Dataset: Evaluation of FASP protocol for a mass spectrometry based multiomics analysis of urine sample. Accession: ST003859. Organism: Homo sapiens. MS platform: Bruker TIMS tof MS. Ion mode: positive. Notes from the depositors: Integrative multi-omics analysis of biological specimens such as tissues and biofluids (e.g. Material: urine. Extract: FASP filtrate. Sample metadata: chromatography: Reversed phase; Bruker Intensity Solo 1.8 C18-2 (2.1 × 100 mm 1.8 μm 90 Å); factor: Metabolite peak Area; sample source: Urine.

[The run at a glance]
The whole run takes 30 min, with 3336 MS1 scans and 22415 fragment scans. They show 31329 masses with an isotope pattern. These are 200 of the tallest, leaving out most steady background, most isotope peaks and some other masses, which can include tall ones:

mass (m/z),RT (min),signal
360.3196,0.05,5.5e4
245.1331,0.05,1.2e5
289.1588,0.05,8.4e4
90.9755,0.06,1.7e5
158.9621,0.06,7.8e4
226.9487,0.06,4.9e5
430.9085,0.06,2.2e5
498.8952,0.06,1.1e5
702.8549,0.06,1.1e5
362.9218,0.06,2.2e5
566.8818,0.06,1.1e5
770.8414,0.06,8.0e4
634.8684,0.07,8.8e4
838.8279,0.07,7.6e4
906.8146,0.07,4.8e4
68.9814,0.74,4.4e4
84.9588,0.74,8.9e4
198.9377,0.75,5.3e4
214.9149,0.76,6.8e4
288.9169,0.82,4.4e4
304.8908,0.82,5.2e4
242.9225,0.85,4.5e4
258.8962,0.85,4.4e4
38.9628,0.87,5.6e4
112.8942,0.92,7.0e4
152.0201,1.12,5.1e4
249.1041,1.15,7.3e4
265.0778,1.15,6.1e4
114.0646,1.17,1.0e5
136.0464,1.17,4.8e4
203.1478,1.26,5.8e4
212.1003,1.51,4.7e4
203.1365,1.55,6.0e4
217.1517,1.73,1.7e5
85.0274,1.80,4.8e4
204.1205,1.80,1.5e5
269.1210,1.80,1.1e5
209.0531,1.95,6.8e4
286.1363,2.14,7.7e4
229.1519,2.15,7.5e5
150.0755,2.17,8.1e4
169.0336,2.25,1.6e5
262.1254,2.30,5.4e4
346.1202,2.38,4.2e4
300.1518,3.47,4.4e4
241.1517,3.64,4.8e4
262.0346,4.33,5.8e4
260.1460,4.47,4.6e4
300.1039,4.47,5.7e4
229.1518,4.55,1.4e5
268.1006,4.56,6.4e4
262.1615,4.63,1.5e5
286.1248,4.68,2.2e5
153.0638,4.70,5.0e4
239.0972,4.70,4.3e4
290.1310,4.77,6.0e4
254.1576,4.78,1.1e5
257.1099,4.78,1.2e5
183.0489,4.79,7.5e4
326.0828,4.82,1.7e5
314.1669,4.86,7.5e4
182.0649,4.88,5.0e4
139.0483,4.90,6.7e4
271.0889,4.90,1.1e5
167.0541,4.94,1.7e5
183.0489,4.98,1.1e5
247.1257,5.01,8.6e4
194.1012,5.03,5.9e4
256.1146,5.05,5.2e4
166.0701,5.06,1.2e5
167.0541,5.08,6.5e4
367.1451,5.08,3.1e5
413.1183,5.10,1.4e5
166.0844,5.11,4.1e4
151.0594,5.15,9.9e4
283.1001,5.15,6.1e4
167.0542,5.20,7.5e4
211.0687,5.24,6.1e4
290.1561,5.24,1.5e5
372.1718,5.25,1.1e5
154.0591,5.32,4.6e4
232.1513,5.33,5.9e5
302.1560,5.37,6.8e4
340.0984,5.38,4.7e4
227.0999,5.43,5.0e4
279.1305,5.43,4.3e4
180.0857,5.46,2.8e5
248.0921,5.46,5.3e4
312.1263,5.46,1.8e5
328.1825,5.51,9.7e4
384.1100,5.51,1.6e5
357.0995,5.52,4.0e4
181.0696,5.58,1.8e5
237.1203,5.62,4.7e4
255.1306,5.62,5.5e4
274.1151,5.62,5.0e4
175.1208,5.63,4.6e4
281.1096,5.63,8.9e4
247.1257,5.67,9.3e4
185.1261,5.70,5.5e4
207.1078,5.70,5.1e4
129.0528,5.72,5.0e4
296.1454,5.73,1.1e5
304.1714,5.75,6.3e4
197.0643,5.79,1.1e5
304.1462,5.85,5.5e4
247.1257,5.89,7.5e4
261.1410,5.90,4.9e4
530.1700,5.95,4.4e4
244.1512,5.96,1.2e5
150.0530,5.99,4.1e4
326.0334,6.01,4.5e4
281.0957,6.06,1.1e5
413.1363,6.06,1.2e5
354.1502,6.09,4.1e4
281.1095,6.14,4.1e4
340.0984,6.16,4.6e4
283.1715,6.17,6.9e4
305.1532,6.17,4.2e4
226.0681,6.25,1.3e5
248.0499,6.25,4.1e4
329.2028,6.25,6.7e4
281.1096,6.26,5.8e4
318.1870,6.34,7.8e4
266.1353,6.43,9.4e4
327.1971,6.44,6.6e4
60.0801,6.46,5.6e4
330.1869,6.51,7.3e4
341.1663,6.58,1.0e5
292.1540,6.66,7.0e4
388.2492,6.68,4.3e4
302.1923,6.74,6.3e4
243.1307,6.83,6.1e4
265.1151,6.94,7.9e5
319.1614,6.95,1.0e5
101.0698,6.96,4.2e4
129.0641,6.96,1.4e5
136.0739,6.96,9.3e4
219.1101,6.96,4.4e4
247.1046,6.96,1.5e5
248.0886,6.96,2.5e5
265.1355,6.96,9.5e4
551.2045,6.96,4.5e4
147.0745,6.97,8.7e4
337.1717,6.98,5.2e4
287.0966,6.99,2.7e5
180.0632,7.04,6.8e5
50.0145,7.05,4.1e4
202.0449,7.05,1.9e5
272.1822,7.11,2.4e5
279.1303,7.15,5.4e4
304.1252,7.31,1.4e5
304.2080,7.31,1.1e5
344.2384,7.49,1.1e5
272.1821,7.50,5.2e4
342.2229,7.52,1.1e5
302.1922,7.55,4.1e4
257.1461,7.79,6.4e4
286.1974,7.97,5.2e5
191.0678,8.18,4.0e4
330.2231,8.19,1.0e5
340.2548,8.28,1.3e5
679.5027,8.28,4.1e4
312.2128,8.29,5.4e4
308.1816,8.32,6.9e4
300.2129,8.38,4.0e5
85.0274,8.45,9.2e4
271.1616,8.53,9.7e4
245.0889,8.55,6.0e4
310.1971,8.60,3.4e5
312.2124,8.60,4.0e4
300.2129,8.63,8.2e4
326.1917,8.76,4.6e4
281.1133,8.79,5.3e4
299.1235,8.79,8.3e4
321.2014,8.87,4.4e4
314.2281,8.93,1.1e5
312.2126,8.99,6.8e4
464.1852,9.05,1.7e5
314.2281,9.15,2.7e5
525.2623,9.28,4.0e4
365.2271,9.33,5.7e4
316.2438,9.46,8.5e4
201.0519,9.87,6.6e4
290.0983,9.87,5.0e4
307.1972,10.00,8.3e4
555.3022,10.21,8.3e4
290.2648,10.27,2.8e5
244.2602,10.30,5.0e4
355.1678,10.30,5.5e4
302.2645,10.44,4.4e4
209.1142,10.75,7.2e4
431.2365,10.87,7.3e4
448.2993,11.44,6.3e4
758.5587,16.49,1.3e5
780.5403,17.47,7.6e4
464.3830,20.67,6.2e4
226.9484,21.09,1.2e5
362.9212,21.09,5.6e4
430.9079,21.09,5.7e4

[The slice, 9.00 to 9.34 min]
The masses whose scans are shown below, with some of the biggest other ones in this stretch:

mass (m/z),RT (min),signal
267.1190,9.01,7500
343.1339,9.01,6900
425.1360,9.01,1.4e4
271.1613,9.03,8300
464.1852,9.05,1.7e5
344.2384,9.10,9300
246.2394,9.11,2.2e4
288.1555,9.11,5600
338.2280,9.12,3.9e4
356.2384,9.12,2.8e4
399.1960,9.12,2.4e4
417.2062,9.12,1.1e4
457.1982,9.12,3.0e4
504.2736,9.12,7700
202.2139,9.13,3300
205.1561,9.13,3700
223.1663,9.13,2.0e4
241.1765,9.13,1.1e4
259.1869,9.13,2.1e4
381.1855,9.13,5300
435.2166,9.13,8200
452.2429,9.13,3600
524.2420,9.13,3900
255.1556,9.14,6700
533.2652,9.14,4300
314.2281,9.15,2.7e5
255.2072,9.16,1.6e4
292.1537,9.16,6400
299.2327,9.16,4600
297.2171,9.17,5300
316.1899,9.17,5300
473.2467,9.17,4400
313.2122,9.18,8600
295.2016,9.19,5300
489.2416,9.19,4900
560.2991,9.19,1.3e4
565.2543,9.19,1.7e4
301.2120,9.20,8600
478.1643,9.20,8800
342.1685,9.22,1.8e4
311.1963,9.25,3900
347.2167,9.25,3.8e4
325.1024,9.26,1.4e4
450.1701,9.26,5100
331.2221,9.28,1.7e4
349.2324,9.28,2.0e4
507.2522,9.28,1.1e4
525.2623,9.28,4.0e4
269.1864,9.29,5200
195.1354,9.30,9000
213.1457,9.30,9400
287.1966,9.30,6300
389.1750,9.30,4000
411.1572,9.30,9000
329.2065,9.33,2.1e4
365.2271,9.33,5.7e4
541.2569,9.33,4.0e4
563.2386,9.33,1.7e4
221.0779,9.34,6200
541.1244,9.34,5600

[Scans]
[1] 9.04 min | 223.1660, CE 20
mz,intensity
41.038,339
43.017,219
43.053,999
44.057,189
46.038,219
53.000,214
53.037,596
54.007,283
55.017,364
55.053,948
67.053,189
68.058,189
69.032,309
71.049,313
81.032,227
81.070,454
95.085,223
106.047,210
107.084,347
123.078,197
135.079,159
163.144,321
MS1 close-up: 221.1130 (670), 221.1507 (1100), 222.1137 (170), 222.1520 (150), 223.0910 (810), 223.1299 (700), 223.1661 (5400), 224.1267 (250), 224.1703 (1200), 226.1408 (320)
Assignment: Ion C14H23O2+, likely [M+H]+ of C14H22O2; structure open. A better scan would help confirm this. (p = 0.83).
Peak assignments: 41.038 = C3H5+; 43.017 = C2H3O+; 43.053 = C3H7+; 53.037 = C4H5+; 55.017 = C3H3O+; 55.053 = C4H7+; 67.053 = C5H7+; 69.032 = C4H5O+; 71.049 = C4H7O+; 81.032 = C5H5O+; 81.070 = C6H9+; 95.085 = C7H11+; 107.084 = C8H11+; 123.078 = C8H11O+; 135.079 = C9H11O+

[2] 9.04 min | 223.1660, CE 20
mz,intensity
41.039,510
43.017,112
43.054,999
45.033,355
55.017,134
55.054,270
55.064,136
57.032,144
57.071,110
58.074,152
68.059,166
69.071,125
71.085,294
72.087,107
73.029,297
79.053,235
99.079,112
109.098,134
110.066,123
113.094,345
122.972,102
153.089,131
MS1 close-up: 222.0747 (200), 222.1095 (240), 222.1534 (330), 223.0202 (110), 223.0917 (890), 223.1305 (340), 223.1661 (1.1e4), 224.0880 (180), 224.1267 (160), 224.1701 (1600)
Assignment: Tentative composition C14H23O2+. This spectrum alone may not be enough to confirm it. (p = 0.68).
Peak assignments: 41.039 = C3H5+; 43.017 = C2H3O+; 43.054 = C3H7+; 45.033 = C2H5O+; 55.017 = C3H3O+; 55.054 = C4H7+; 57.032 = C3H5O+; 57.071 = C4H9+; 69.071 = C5H9+; 71.085 = C5H11+; 73.029 = C3H5O2+; 79.053 = C6H7+; 99.079 = C6H11O+; 113.094 = C7H13O+; 153.089 = C9H13O2+

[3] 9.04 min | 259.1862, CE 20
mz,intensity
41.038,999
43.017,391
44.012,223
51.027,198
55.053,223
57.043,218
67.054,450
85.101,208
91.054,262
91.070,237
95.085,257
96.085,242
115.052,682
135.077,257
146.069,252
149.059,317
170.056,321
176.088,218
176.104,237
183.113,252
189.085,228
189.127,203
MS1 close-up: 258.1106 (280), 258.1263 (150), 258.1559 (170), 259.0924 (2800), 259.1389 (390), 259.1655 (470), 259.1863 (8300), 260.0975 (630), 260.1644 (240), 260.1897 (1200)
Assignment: Fragments with one fitting formula: 85.101 C6H13+, 57.043 C2H5N2+, 55.053 C4H7+, 43.017 C2H3O+, 41.038 C3H5+.

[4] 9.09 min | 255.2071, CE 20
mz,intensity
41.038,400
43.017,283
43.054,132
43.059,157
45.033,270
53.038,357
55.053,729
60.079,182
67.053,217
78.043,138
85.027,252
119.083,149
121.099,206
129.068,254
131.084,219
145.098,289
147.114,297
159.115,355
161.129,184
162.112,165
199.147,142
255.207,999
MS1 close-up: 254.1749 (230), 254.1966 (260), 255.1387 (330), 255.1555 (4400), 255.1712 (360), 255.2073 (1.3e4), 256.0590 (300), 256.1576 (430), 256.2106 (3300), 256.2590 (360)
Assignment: Mass differences fit C4H8 to 199.147. Fragments with one fitting formula: 60.079 C3H10N+, 55.053 C4H7+, 45.033 C2H5O+, 43.054 C3H7+, 43.017 C2H3O+, 41.038 C3H5+. Tentative formulas, best first: C14H27N2O2+, score 0.14.

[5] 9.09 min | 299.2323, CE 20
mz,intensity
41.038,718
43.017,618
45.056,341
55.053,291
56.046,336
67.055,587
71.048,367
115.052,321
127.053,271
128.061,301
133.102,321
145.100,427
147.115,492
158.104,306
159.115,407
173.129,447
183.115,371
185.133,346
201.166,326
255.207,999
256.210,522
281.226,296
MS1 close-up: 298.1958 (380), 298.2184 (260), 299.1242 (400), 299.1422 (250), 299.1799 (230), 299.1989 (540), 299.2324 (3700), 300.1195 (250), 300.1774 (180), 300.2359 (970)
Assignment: Tentative composition C21H31O+. A better scan would help confirm this. (p = 0.74).
Peak assignments: 41.038 = C3H5+; 43.017 = C2H3O+; 55.053 = C4H7+; 67.055 = C5H7+; 71.048 = C4H7O+; 127.053 = C10H7+; 133.102 = C10H13+; 145.100 = C11H13+; 147.115 = C11H15+; 159.115 = C12H15+; 183.115 = C14H15+; 185.133 = C14H17+; 255.207 = C19H27+; 281.226 = C21H29+

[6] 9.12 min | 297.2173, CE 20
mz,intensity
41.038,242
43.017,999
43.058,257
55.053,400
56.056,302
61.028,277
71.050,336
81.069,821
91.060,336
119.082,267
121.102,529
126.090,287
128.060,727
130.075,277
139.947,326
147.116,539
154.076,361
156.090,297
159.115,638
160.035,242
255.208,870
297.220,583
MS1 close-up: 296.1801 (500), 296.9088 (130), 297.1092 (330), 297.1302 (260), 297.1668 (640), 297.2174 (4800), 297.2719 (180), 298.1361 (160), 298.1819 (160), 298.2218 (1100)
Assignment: Tentative composition C21H29O+. A better scan would help confirm this. (p = 0.80).
Peak assignments: 41.038 = C3H5+; 43.017 = C2H3O+; 55.053 = C4H7+; 71.050 = C4H7O+; 81.069 = C6H9+; 121.102 = C9H13+; 147.116 = C11H15+; 159.115 = C12H15+; 255.208 = C19H27+; 297.220 = C21H29O+ (precursor)

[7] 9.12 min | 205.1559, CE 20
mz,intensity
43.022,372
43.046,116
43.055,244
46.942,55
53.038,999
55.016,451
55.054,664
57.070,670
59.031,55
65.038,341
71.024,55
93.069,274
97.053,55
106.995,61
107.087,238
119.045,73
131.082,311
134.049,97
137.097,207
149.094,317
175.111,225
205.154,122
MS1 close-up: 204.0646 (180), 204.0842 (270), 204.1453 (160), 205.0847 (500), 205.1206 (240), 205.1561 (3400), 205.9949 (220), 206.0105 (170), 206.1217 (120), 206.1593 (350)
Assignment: Ion formula C14H21O+; adduct and structure open. A better scan would help confirm this. (p = 0.94).
Peak assignments: 43.055 = C3H7+; 53.038 = C4H5+; 55.016 = C3H3O+; 55.054 = C4H7+; 57.070 = C4H9+; 65.038 = C5H5+; 93.069 = C7H9+; 107.087 = C8H11+; 149.094 = C10H13O+; 175.111 = C12H15O+

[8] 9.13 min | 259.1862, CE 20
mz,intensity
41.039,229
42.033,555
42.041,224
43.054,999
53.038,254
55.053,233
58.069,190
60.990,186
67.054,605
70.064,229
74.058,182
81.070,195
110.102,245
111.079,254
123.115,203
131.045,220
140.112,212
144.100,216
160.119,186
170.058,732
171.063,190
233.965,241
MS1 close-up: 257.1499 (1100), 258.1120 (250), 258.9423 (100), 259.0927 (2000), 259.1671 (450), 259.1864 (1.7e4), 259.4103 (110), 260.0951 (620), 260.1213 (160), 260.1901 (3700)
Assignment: Fragments with one fitting formula: 81.070 C6H9+, 70.064 C4H8N+, 55.053 C4H7+, 43.054 C3H7+, 42.033 C2H4N+, 41.039 C3H5+. Possible markers: 70.064 (proline immonium).

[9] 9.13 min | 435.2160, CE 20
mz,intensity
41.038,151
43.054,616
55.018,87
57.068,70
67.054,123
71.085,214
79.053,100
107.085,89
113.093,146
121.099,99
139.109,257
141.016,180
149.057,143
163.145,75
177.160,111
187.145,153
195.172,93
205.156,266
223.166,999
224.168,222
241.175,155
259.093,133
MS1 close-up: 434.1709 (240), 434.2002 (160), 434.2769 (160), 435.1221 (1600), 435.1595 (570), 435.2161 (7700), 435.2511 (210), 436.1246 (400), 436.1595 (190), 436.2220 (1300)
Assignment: Tentative composition C20H35O10+. (p = 0.65).
Peak assignments: 41.038 = C3H5+; 43.054 = C3H7+; 55.018 = C3H3O+; 57.068 = C4H9+; 67.054 = C5H7+; 71.085 = C5H11+; 79.053 = C6H7+; 107.085 = C8H11+; 121.099 = C9H13+; 139.109 = C9H15O+; 141.016 = C6H5O4+; 149.057 = C9H9O2+; 187.145 = C14H19+; 195.172 = C13H23O+; 205.156 = C14H21O+; 223.166 = C14H23O2+

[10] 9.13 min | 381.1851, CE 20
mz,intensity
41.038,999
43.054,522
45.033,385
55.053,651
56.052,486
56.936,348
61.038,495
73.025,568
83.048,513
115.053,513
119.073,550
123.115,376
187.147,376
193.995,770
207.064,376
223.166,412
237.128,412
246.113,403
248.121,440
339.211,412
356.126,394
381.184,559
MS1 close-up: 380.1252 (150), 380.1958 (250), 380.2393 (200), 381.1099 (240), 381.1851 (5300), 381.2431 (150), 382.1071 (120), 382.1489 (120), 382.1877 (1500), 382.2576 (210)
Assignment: Tentative composition C20H29O7+. A better scan would help confirm this. (p = 0.66).
Peak assignments: 41.038 = C3H5+; 43.054 = C3H7+; 45.033 = C2H5O+; 55.053 = C4H7+; 83.048 = C5H7O+; 115.053 = C9H7+; 123.115 = C9H15+; 187.147 = C14H19+; 207.064 = C11H11O4+; 223.166 = C14H23O2+; 237.128 = C17H17O+

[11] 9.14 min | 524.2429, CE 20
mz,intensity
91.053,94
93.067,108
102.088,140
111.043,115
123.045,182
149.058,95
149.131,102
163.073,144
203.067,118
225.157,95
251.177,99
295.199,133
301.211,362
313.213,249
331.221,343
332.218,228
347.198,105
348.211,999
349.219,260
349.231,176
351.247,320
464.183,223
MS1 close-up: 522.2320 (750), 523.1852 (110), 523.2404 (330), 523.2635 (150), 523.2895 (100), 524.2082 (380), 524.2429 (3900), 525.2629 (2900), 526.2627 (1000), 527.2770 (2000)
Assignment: Tentative composition C26H38NO10+. A better scan would help confirm this. (p = 0.80).
Peak assignments: 91.053 = C7H7+; 111.043 = C6H7O2+; 123.045 = C7H7O2+; 149.058 = C9H9O2+; 149.131 = C11H17+; 163.073 = C10H11O2+; 203.067 = C12H11O3+; 251.177 = C19H23+; 301.211 = C20H29O2+; 313.213 = C21H29O2+; 331.221 = C21H31O3+; 332.218 = C20H30NO3+; 347.198 = C24H27O2+; 349.219 = C17H33O7+

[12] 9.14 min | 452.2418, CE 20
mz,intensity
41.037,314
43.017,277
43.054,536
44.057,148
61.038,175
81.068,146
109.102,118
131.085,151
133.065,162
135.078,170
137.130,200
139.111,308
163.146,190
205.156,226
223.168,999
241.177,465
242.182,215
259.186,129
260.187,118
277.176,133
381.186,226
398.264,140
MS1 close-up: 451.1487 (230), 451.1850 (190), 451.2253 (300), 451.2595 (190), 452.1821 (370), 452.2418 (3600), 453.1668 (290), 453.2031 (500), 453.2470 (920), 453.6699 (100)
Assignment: Appears at about the same time as scan 9, and the two masses fit one molecule, C20H34O10, as [M+H]+ there and [M+NH4]+ here. Without that clue: Fragments with one fitting formula: 109.102 C8H13+, 43.054 C3H7+, 43.017 C2H3O+, 41.037 C3H5+.

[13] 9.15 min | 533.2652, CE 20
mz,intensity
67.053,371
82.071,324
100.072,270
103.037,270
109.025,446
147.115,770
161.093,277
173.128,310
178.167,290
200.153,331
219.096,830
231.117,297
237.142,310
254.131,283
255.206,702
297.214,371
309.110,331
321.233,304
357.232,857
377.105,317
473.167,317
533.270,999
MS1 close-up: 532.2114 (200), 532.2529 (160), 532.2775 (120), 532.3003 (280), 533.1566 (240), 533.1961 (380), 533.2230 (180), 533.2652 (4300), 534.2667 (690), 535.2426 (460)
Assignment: Mass differences fit C6H8O6 to 357.232. Fragments with one fitting formula: 103.037 C4H7O3+.

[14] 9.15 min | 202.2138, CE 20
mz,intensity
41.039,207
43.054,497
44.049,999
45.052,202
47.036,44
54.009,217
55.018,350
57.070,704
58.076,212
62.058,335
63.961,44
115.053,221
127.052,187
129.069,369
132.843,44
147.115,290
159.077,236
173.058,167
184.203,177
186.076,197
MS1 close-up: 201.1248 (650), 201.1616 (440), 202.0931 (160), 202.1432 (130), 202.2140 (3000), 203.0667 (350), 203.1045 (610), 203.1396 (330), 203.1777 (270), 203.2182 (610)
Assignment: Tentative composition C12H28NO+. (p = 0.55).
Peak assignments: 41.039 = C3H5+; 43.054 = C3H7+; 44.049 = C2H6N+; 57.070 = C4H9+; 62.058 = C2H8NO+; 184.203 = C12H26N+

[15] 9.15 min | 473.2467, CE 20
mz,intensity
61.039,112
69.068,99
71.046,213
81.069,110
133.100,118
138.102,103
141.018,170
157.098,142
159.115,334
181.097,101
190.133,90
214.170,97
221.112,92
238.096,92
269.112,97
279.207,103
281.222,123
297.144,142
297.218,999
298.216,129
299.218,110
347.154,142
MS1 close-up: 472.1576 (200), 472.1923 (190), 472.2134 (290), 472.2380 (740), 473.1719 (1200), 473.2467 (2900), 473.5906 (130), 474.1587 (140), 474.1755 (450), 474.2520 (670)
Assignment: Tentative composition C27H37O7+. A better scan would help confirm this. (p = 0.79).
Peak assignments: 69.068 = C5H9+; 81.069 = C6H9+; 133.100 = C10H13+; 141.018 = C6H5O4+; 159.115 = C12H15+; 279.207 = C21H27+; 281.222 = C21H29+; 297.144 = C19H21O3+; 297.218 = C21H29O+; 299.218 = C17H31O4+

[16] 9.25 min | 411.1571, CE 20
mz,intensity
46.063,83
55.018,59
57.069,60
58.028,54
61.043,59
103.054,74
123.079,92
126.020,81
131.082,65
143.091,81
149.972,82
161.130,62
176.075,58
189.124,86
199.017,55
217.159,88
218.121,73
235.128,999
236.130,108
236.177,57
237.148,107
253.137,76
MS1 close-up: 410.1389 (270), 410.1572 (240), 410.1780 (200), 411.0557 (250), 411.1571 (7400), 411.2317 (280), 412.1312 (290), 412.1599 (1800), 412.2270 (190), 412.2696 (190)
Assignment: Tentative composition C18H28NaO9+. This ion alone may not settle the call. (p = 0.65).
Peak assignments: 55.018 = C3H3O+; 57.069 = C4H9+; 103.054 = C8H7+; 217.159 = C15H21O+; 235.128 = C12H20NaO3+; 237.148 = C14H21O3+; 253.137 = C12H22NaO4+

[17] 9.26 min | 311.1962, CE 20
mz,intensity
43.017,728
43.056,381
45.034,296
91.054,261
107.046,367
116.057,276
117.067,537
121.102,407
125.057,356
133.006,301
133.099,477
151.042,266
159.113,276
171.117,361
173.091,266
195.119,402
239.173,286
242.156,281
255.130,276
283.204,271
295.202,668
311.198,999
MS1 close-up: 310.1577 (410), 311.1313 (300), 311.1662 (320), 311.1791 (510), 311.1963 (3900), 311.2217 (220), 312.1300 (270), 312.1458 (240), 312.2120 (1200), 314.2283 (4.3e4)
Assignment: Tentative composition C21H27O2+. A better scan would help confirm this.

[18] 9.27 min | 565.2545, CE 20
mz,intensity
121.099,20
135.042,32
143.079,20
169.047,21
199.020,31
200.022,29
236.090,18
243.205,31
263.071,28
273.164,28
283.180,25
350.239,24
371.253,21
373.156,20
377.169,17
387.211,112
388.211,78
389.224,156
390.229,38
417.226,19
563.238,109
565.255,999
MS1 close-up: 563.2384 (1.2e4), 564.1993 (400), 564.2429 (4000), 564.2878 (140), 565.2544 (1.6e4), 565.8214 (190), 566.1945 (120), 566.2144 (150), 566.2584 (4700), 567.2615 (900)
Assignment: Tentative composition C27H42NaO11+. A better scan would help confirm this. (p = 0.85).
Peak assignments: 199.020 = C6H8NaO6+; 373.156 = C19H26NaO6+; 377.169 = C24H25O4+; 389.224 = C21H34NaO5+; 565.255 = C27H42NaO11+ (precursor)

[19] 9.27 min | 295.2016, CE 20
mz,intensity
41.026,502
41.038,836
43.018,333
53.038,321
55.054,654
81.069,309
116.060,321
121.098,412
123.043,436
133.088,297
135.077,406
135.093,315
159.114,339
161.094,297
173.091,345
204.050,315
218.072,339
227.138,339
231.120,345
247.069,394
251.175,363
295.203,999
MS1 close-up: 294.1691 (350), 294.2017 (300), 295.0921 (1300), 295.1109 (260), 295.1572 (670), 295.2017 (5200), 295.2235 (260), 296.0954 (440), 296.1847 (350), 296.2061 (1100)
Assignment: Ion formula C21H27O+; adduct and structure open. May be an in-source fragment. Much of the strong signal is not assigned to this ion.

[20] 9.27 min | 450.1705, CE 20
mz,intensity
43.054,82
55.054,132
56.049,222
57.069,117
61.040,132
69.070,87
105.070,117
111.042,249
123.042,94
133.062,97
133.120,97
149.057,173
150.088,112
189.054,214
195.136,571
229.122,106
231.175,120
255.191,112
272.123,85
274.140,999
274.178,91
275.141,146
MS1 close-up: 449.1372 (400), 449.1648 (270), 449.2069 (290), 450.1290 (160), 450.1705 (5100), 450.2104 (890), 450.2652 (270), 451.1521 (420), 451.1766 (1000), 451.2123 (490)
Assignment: Mass differences fit C6H8O6 to 274.140. Fragments with one fitting formula: 133.120 C7H17O2+, 69.070 C5H9+, 57.069 C4H9+, 56.049 C3H6N+, 55.054 C4H7+, 43.054 C3H7+.

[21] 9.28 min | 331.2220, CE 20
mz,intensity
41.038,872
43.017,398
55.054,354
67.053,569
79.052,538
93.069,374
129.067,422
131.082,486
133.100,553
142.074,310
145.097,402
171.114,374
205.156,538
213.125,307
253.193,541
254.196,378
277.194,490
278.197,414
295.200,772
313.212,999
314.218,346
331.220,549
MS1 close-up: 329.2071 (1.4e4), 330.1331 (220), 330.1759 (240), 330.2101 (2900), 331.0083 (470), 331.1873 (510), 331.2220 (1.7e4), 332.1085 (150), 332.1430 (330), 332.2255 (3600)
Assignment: Mass differences fit H2O to 313.212, 2 H2O to 295.200. Fragments with one fitting formula: 55.054 C4H7+, 43.017 C2H3O+, 41.038 C3H5+. Tentative formulas, best first: C19H32NaO3+, score 0.48; C16H31N2O5+, score 0.36.

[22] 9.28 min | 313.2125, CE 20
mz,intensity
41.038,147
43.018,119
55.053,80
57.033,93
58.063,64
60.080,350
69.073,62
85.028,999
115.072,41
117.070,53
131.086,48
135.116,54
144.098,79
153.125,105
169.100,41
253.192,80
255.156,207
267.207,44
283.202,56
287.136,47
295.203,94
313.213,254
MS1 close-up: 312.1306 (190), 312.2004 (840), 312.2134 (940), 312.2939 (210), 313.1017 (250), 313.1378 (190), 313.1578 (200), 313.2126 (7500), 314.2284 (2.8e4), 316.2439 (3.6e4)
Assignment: Tentative composition C21H29O2+. A better scan would help confirm this. (p = 0.81).
Peak assignments: 41.038 = C3H5+; 43.018 = C2H3O+; 55.053 = C4H7+; 57.033 = C3H5O+; 85.028 = C4H5O2+; 117.070 = C9H9+; 131.086 = C10H11+; 135.116 = C10H15+; 153.125 = C10H17O+; 169.100 = C13H13+; 253.192 = C19H25+; 267.207 = C20H27+; 283.202 = C20H27O+; 295.203 = C21H27O+; 313.213 = C21H29O2+ (precursor)

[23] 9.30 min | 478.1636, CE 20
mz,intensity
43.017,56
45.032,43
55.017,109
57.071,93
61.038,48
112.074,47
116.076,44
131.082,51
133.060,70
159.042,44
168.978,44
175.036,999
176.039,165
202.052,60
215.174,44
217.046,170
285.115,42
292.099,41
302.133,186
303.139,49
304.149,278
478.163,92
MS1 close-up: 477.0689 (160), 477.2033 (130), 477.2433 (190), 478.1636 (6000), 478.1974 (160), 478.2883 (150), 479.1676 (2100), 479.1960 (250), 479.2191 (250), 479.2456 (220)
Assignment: Mass differences fit C6H8O6 to 302.133. Fragments with one fitting formula: 57.071 C4H9+, 55.017 C3H3O+, 43.017 C2H3O+.

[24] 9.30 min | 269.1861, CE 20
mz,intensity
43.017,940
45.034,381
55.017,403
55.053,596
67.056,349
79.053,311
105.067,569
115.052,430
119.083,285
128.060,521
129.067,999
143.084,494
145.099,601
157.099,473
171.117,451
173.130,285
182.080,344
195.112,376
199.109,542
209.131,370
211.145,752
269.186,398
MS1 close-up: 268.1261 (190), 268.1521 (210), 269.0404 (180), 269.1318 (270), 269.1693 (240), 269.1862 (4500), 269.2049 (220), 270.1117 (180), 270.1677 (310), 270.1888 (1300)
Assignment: Tentative composition C19H25O+. A better scan would help confirm this. (p = 0.81).
Peak assignments: 43.017 = C2H3O+; 45.034 = C2H5O+; 55.017 = C3H3O+; 55.053 = C4H7+; 79.053 = C6H7+; 115.052 = C9H7+; 119.083 = C9H11+; 129.067 = C10H9+; 143.084 = C11H11+; 145.099 = C11H13+; 157.099 = C12H13+; 171.117 = C13H15+; 173.130 = C13H17+; 199.109 = C14H15O+; 209.131 = C16H17+; 211.145 = C16H19+; 269.186 = C19H25O+ (precursor)
Candidates, with the chance of each: 0.13 7a hydroxy dhea, CC12CCC3C(C(O)C=C4CC(O)CCC43C)C1CCC2=O as [M+H-2H2O]+; 0.03 CC12C=CCC=C1C=CC1C2CCC2(C)C(=O)CCC12 as [M+H]+; 0.84 something else

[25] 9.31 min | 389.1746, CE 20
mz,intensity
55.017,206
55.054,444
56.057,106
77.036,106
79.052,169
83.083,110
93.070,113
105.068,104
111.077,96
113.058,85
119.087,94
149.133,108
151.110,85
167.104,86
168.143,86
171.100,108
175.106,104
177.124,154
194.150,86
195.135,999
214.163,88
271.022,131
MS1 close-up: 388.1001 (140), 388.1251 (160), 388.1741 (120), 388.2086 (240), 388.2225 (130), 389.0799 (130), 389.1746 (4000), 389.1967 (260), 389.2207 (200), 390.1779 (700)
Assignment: Ion formula C18H29O9+; adduct and structure open. A better scan would help confirm this. (p = 0.92).
Peak assignments: 55.017 = C3H3O+; 55.054 = C4H7+; 83.083 = C6H11+; 93.070 = C7H9+; 105.068 = C8H9+; 113.058 = C6H9O2+; 149.133 = C11H17+; 151.110 = C10H15O+; 171.100 = C9H15O3+; 195.135 = C12H19O2+

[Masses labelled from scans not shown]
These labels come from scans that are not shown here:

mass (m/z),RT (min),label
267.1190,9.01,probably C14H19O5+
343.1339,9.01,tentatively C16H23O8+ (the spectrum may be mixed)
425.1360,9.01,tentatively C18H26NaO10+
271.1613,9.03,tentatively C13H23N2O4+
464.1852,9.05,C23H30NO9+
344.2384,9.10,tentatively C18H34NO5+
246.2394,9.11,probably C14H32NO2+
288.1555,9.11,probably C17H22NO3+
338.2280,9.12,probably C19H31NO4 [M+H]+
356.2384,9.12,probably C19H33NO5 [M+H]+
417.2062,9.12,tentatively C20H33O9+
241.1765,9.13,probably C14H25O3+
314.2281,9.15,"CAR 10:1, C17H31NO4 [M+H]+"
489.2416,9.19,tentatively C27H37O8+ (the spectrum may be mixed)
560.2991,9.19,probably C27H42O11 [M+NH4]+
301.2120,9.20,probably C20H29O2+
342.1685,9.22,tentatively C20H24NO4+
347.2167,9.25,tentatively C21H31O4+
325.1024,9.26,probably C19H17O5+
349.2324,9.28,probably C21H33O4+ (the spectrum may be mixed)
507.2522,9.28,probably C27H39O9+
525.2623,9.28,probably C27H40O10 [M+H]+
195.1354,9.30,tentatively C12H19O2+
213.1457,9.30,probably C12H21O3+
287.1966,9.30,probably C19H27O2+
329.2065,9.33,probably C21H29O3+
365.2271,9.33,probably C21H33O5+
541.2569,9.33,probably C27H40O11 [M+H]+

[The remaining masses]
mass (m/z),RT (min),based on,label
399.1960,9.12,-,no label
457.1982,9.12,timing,probably [M+Na]+ of the molecule that gives 435.2166 (tentatively C20H34O10)
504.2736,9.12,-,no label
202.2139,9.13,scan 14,tentatively C12H28NO+
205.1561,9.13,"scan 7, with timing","C14H21O+, probably an in-source fragment of the molecule that gives 435.2166 (tentatively C20H34O10)"
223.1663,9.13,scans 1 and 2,probably C14H22O2 [M+H]+
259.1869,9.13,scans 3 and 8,no label
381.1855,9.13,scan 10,tentatively C20H29O7+
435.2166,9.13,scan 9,"tentatively C20H35O10+, which with 457.1982, 452.2429 and 205.1561 fits [M+H]+ of C20H34O10"
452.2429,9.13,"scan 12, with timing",probably [M+NH4]+ of the molecule that gives 435.2166 (tentatively C20H34O10)
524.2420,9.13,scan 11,tentatively C26H38NO10+
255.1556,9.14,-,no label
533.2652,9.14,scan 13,no label
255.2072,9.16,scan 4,no label
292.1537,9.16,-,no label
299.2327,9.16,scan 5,tentatively C21H31O+
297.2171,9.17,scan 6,tentatively C21H29O+
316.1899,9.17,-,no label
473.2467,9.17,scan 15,tentatively C27H37O7+
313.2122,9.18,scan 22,tentatively C21H29O2+
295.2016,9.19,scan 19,probably C21H27O+ (the spectrum may be mixed)
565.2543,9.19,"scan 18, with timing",probably [M+Na]+ of the molecule that gives 560.2991 (C27H42O11)
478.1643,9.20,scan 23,no label
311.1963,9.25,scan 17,tentatively C21H27O2+
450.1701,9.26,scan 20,no label
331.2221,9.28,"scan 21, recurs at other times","no label (perhaps background, or a peak's tail)"
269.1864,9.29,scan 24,tentatively C19H25O+
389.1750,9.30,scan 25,probably C18H29O9+
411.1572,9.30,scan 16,tentatively C18H28NaO9+
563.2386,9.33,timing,probably [M+Na]+ of the molecule that gives 541.2569 (C27H40O11)
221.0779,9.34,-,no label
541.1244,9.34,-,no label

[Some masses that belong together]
- At 9.13 min, 4 masses probably come from one molecule, C20H34O10: 435.2166 [M+H]+, 457.1982 [M+Na]+, 452.2429 [M+NH4]+ and 205.1561 fragment.
- At 9.19 min, 2 masses probably come from one molecule, C27H42O11: 560.2991 [M+NH4]+ and 565.2543 [M+Na]+.
- At 9.33 min, 2 masses probably come from one molecule, C27H40O11: 541.2569 [M+H]+ and 563.2386 [M+Na]+.